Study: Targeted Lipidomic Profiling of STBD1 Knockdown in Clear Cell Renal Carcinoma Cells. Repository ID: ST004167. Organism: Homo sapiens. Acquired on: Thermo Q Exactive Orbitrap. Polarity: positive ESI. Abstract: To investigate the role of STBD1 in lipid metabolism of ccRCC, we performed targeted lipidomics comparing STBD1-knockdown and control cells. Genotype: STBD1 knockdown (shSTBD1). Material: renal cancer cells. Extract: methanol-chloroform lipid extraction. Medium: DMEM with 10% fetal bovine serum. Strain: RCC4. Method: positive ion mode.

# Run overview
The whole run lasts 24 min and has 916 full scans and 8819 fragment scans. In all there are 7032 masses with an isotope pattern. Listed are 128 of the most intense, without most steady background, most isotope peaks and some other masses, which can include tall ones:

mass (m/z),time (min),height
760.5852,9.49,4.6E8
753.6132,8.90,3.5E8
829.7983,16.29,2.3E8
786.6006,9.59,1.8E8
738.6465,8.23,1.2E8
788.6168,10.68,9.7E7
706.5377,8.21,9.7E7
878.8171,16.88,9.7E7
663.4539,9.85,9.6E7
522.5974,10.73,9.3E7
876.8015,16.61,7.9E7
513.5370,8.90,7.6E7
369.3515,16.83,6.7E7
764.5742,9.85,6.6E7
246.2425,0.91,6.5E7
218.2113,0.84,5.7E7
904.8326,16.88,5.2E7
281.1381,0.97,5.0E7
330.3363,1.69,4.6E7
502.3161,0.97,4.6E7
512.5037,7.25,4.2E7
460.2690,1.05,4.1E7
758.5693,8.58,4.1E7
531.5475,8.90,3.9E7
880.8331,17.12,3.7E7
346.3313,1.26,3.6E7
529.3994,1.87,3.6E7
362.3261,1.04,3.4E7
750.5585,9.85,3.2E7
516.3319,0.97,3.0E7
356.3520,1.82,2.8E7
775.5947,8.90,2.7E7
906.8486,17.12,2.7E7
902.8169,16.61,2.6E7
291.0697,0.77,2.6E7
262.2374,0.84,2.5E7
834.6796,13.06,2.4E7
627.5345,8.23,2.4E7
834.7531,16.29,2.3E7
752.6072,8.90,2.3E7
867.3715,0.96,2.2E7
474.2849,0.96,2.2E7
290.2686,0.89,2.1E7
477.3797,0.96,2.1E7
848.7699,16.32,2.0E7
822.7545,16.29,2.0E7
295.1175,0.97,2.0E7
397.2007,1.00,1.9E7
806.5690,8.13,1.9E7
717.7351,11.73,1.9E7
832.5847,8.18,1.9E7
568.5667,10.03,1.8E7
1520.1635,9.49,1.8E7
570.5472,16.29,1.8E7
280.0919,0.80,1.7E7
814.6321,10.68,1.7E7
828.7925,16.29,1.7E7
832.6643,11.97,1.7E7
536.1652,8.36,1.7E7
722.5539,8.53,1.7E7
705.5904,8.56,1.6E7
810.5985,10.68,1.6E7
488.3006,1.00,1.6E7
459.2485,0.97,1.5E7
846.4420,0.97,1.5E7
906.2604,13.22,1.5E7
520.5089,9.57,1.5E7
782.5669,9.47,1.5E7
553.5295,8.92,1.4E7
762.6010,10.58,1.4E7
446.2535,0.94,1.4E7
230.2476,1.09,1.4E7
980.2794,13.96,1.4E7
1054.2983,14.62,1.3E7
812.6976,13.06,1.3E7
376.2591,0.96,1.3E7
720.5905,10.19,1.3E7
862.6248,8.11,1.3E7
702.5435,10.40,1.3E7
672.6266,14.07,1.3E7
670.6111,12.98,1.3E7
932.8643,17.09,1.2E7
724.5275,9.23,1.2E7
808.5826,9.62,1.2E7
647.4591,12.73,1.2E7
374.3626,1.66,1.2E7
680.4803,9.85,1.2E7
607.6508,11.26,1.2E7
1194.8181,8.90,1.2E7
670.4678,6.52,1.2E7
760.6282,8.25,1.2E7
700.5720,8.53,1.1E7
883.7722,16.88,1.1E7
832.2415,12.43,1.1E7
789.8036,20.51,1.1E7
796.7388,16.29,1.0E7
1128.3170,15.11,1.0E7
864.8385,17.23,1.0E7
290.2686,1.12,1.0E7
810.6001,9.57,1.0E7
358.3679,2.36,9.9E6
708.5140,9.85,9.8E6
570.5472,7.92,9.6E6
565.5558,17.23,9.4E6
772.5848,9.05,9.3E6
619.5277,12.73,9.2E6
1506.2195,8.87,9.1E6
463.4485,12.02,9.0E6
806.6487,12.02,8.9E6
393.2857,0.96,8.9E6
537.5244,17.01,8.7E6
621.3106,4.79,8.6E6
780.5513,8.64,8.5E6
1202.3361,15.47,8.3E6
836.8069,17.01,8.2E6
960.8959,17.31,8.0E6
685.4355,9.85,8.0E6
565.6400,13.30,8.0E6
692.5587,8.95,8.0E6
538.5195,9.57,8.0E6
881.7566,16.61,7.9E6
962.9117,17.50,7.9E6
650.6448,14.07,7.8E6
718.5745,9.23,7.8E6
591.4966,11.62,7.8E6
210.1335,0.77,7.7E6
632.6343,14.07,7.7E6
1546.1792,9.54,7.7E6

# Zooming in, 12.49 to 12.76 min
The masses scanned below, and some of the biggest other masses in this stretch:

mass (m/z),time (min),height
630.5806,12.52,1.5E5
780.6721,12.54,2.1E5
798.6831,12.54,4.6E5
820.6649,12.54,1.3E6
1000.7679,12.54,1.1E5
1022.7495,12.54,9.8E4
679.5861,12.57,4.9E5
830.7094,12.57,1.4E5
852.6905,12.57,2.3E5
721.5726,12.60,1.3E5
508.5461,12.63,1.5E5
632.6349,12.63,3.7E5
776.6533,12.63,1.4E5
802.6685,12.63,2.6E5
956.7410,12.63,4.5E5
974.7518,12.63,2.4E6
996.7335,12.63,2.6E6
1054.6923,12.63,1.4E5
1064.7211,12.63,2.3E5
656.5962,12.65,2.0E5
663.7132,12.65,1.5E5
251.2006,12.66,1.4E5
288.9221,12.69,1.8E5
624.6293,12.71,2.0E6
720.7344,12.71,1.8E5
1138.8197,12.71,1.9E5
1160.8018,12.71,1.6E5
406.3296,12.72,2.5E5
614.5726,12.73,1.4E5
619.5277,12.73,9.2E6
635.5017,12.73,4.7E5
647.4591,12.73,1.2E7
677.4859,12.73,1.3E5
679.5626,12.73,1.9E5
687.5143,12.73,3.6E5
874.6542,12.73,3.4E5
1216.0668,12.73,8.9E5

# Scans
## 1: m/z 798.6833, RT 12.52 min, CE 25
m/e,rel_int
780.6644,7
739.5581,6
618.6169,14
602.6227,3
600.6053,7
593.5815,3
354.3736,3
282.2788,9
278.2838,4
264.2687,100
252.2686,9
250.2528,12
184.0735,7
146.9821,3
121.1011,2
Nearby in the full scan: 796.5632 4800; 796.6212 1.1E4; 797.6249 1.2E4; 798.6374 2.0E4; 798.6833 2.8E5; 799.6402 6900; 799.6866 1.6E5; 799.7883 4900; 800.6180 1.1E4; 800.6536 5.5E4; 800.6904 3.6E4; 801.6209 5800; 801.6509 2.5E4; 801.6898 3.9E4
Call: Level 3: HexCer 18:1;O2/23:0 | C47H91NO8 | [M+H]+.

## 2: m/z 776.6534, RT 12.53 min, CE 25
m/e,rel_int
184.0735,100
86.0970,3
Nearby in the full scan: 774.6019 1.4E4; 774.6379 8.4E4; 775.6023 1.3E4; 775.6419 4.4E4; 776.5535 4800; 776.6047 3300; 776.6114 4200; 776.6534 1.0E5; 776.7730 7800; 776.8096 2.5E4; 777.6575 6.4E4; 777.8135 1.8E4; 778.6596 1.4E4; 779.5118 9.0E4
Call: ether phosphatidylcholine; PC O-36:0; C44H90NO7P; [M+H]+.
Peak formulas, by exact mass:
- m/z 184.0735 C5H15NO4P+

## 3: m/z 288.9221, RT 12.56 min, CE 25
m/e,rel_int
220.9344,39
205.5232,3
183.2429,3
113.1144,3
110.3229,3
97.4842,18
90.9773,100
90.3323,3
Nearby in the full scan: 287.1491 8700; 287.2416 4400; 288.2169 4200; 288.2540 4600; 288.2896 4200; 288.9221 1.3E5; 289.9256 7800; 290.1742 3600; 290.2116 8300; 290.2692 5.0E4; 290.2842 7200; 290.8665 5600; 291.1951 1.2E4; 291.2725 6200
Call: Likely inorganic or metal-containing ion. This scan alone may not settle the call.

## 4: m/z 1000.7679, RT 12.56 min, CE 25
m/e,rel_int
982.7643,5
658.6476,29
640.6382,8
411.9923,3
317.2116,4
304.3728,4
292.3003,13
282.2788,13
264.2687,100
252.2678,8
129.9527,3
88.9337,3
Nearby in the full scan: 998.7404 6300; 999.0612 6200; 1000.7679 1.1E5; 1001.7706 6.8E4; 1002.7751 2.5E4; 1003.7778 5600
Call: Ion formula C56H106NO13+; adduct and structure open.

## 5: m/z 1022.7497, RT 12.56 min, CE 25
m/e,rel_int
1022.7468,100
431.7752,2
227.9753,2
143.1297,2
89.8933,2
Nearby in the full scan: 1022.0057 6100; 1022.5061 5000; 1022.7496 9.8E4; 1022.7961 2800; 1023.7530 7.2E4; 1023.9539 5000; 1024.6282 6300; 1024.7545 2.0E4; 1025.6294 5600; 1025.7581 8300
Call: Ion formula C56H105NNaO13+; adduct and structure open. This ion alone may not settle the call.

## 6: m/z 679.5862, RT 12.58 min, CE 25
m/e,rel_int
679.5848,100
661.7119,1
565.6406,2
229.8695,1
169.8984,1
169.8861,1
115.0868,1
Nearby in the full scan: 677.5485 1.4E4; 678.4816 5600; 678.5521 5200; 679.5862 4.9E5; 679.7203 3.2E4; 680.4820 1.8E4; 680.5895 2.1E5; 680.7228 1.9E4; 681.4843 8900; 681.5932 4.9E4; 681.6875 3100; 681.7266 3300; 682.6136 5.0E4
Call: Likely inorganic or metal-containing ion.

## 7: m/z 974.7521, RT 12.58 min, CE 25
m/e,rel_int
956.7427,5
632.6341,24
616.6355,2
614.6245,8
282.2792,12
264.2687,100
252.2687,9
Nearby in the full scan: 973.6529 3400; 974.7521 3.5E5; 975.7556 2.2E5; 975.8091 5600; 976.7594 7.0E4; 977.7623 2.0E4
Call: Ion formula C54H104NO13+; adduct and structure open.

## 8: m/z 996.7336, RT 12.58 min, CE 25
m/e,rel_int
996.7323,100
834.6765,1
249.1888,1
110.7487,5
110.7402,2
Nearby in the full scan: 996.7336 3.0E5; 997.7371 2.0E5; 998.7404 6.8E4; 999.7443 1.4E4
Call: Appears at about the same time as scan 7, and the two masses fit one molecule, C54H103NO13, as [M+H]+ there and [M+Na]+ here. That would make the ion C54H103NNaO13+.

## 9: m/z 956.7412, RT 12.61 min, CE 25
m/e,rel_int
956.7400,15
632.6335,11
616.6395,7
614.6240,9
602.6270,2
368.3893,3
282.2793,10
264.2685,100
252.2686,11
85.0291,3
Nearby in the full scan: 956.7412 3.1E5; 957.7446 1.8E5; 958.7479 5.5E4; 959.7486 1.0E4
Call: Appears at about the same time as scan 7, and the two masses fit one molecule, C54H103NO13, as [M+H]+ there and [M+H-H2O]+ here. That would make the ion C54H102NO12+.

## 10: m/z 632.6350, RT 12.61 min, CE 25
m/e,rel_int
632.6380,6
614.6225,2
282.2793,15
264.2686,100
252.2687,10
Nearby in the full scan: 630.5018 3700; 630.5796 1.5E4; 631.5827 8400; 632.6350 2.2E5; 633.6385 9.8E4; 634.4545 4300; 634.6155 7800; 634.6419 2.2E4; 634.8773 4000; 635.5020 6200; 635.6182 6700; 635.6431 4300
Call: Ion formula C42H82NO2+; adduct and structure open.

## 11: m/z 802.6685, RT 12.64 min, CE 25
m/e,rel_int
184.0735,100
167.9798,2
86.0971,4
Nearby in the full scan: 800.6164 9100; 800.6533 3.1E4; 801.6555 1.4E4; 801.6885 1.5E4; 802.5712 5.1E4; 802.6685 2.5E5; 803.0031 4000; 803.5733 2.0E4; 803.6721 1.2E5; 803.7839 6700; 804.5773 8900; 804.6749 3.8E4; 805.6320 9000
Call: [M+H]+ of PC O-38:1, C46H92NO7P.
Peak formulas, by exact mass:
- m/z 184.0735 C5H15NO4P+

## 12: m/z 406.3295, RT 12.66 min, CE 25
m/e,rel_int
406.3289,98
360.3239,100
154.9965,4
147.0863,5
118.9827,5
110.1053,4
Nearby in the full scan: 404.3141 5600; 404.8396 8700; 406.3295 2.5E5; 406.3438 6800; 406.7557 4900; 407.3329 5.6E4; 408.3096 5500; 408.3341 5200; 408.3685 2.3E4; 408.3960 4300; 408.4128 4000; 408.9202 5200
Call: Ion formula probably C23H45NNaO3+.

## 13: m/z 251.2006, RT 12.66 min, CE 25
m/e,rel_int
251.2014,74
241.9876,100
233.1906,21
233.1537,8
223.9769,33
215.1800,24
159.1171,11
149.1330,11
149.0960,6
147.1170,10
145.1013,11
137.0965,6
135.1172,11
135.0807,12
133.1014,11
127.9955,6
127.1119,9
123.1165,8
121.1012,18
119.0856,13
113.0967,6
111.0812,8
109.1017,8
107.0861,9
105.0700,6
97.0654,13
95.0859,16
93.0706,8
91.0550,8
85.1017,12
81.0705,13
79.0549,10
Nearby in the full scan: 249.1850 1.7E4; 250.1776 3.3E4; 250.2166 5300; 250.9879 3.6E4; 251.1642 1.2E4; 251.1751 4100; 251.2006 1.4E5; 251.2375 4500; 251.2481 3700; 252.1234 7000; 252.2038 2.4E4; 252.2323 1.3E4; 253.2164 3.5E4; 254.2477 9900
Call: Ion formula C16H27O2+; adduct and structure open.
Peak formulas, by exact mass:
- m/z 79.0549 C6H7+ loss of C10H20O2
- m/z 81.0705 C6H9+ loss of C10H18O2
- m/z 85.1017 C6H13+ loss of C10H14O2
- m/z 91.0550 C7H7+ loss of C9H20O2
- m/z 93.0706 C7H9+ loss of C9H18O2
- m/z 95.0859 C7H11+ loss of C9H16O2
- m/z 97.0654 C6H9O+ loss of C10H18O
- m/z 105.0700 C8H9+ loss of C8H18O2
- m/z 107.0861 C8H11+ loss of C8H16O2
- m/z 109.1017 C8H13+ loss of C8H14O2
- m/z 111.0812 C7H11O+ loss of C9H16O
- m/z 113.0967 C7H13O+ loss of C9H14O
- m/z 119.0856 C9H11+ loss of C7H16O2
- m/z 121.1012 C9H13+ loss of C7H14O2
- m/z 123.1165 C9H15+ loss of C7H12O2
- m/z 127.1119 C8H15O+ loss of C8H12O
- m/z 133.1014 C10H13+ loss of C6H14O2
- m/z 135.0807 C9H11O+ loss of C7H16O
- m/z 135.1172 C10H15+ loss of C6H12O2
- m/z 137.0965 C9H13O+ loss of C7H14O
- m/z 147.1170 C11H15+ loss of C5H12O2
- m/z 149.0960 C10H13O+ loss of C6H14O
- m/z 149.1330 C11H17+ loss of C5H10O2
- m/z 215.1800 C16H23+ loss of 2 H2O
- m/z 233.1906 C16H25O+ loss of H2O
- m/z 251.2014 C16H27O2+ precursor

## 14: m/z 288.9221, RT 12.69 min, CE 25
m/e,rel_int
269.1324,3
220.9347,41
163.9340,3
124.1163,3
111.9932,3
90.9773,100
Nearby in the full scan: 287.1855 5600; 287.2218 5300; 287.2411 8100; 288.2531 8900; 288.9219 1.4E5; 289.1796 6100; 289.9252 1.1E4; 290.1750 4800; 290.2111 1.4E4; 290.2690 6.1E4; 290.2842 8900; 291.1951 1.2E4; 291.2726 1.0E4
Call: Likely inorganic or metal-containing ion.

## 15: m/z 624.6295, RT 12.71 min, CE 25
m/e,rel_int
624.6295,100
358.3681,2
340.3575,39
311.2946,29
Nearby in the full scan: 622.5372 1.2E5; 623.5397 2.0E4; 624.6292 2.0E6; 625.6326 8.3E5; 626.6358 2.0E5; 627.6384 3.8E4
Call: Ion formula C40H82NO3+; adduct and structure open.

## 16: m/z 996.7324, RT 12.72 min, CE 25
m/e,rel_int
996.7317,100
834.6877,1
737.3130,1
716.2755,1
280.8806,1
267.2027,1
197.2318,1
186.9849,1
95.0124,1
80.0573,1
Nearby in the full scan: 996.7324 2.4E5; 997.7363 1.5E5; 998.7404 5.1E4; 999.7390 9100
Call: Comes out with scan 7, and together they fit one molecule, C54H103NO13, as [M+H]+ there and [M+Na]+ here. A weak lead: Hex2Cer 42:1;O2, C54H103NO13, [M+Na]+.

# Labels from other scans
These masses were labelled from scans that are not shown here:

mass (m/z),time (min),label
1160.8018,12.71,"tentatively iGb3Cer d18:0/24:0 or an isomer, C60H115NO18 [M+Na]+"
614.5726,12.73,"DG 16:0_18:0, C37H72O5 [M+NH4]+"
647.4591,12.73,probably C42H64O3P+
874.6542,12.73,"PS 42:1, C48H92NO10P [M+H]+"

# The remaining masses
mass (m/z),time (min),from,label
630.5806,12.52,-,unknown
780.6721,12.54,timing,probably [M+H-H2O]+ of the molecule that gives 798.6831 (HexCer 18:1;O2/23:0)
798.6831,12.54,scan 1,"HexCer 18:1;O2/23:0, C47H91NO8 [M+H]+"
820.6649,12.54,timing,probably [M+Na]+ of the molecule that gives 798.6831 (HexCer 18:1;O2/23:0)
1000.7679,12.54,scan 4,probably C56H106NO13+
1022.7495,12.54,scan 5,probably C56H105NNaO13+
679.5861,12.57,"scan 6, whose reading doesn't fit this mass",unknown
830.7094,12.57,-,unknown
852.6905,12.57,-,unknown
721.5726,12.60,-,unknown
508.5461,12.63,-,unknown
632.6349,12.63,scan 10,probably C42H82NO2+
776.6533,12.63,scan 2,"PC O-36:0, C44H90NO7P [M+H]+"
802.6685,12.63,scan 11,"PC O-38:1, C46H92NO7P [M+H]+"
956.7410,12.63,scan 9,probably C54H102NO12+
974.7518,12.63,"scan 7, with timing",probably [M+H]+ of the molecule that gives 996.7335 (tentatively Hex2Cer 42:1;O2)
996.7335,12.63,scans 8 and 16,"tentatively Hex2Cer 42:1;O2, C54H103NO13 [M+Na]+"
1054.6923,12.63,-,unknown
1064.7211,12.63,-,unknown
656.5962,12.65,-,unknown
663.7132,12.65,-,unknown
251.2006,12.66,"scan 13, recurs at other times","C16H27O2+ (perhaps background, or a peak's tail)"
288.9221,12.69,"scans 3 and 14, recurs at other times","probably an inorganic or metal-containing ion (perhaps background, or a peak's tail)"
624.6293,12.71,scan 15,probably C40H82NO3+
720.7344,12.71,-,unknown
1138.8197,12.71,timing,probably [M+H]+ of the molecule that gives 1160.8018 (tentatively iGb3Cer d18:0/24:0 or an isomer)
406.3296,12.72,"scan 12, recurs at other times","tentatively C23H45NNaO3+ (perhaps background, or a peak's tail)"
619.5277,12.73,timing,probably [M+Na]+ of the molecule that gives 614.5726 (DG 16:0_18:0)
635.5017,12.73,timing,probably [M+K]+ of the molecule that gives 614.5726 (DG 16:0_18:0)
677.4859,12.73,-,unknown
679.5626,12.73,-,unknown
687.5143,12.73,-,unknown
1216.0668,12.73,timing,probably [2M+Na]+ of the molecule that gives 614.5726 (DG 16:0_18:0)

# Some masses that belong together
- At 12.54 min, 3 masses probably come from one molecule, HexCer 18:1;O2/23:0 (C47H91NO8): 798.6831 [M+H]+, 820.6649 [M+Na]+ and 780.6721 [M+H-H2O]+.
- At 12.63 min, 2 masses probably come from one molecule, tentatively Hex2Cer 42:1;O2 (C54H103NO13): 996.7335 [M+Na]+ and 974.7518 [M+H]+.
- At 12.71 min, 2 masses probably come from one molecule, tentatively iGb3Cer d18:0/24:0 or an isomer (C60H115NO18): 1160.8018 [M+Na]+ and 1138.8197 [M+H]+.
- At 12.73 min, 4 masses probably come from one molecule, DG 16:0_18:0 (C37H72O5): 614.5726 [M+NH4]+, 619.5277 [M+Na]+, 635.5017 [M+K]+ and 1216.0668 [2M+Na]+.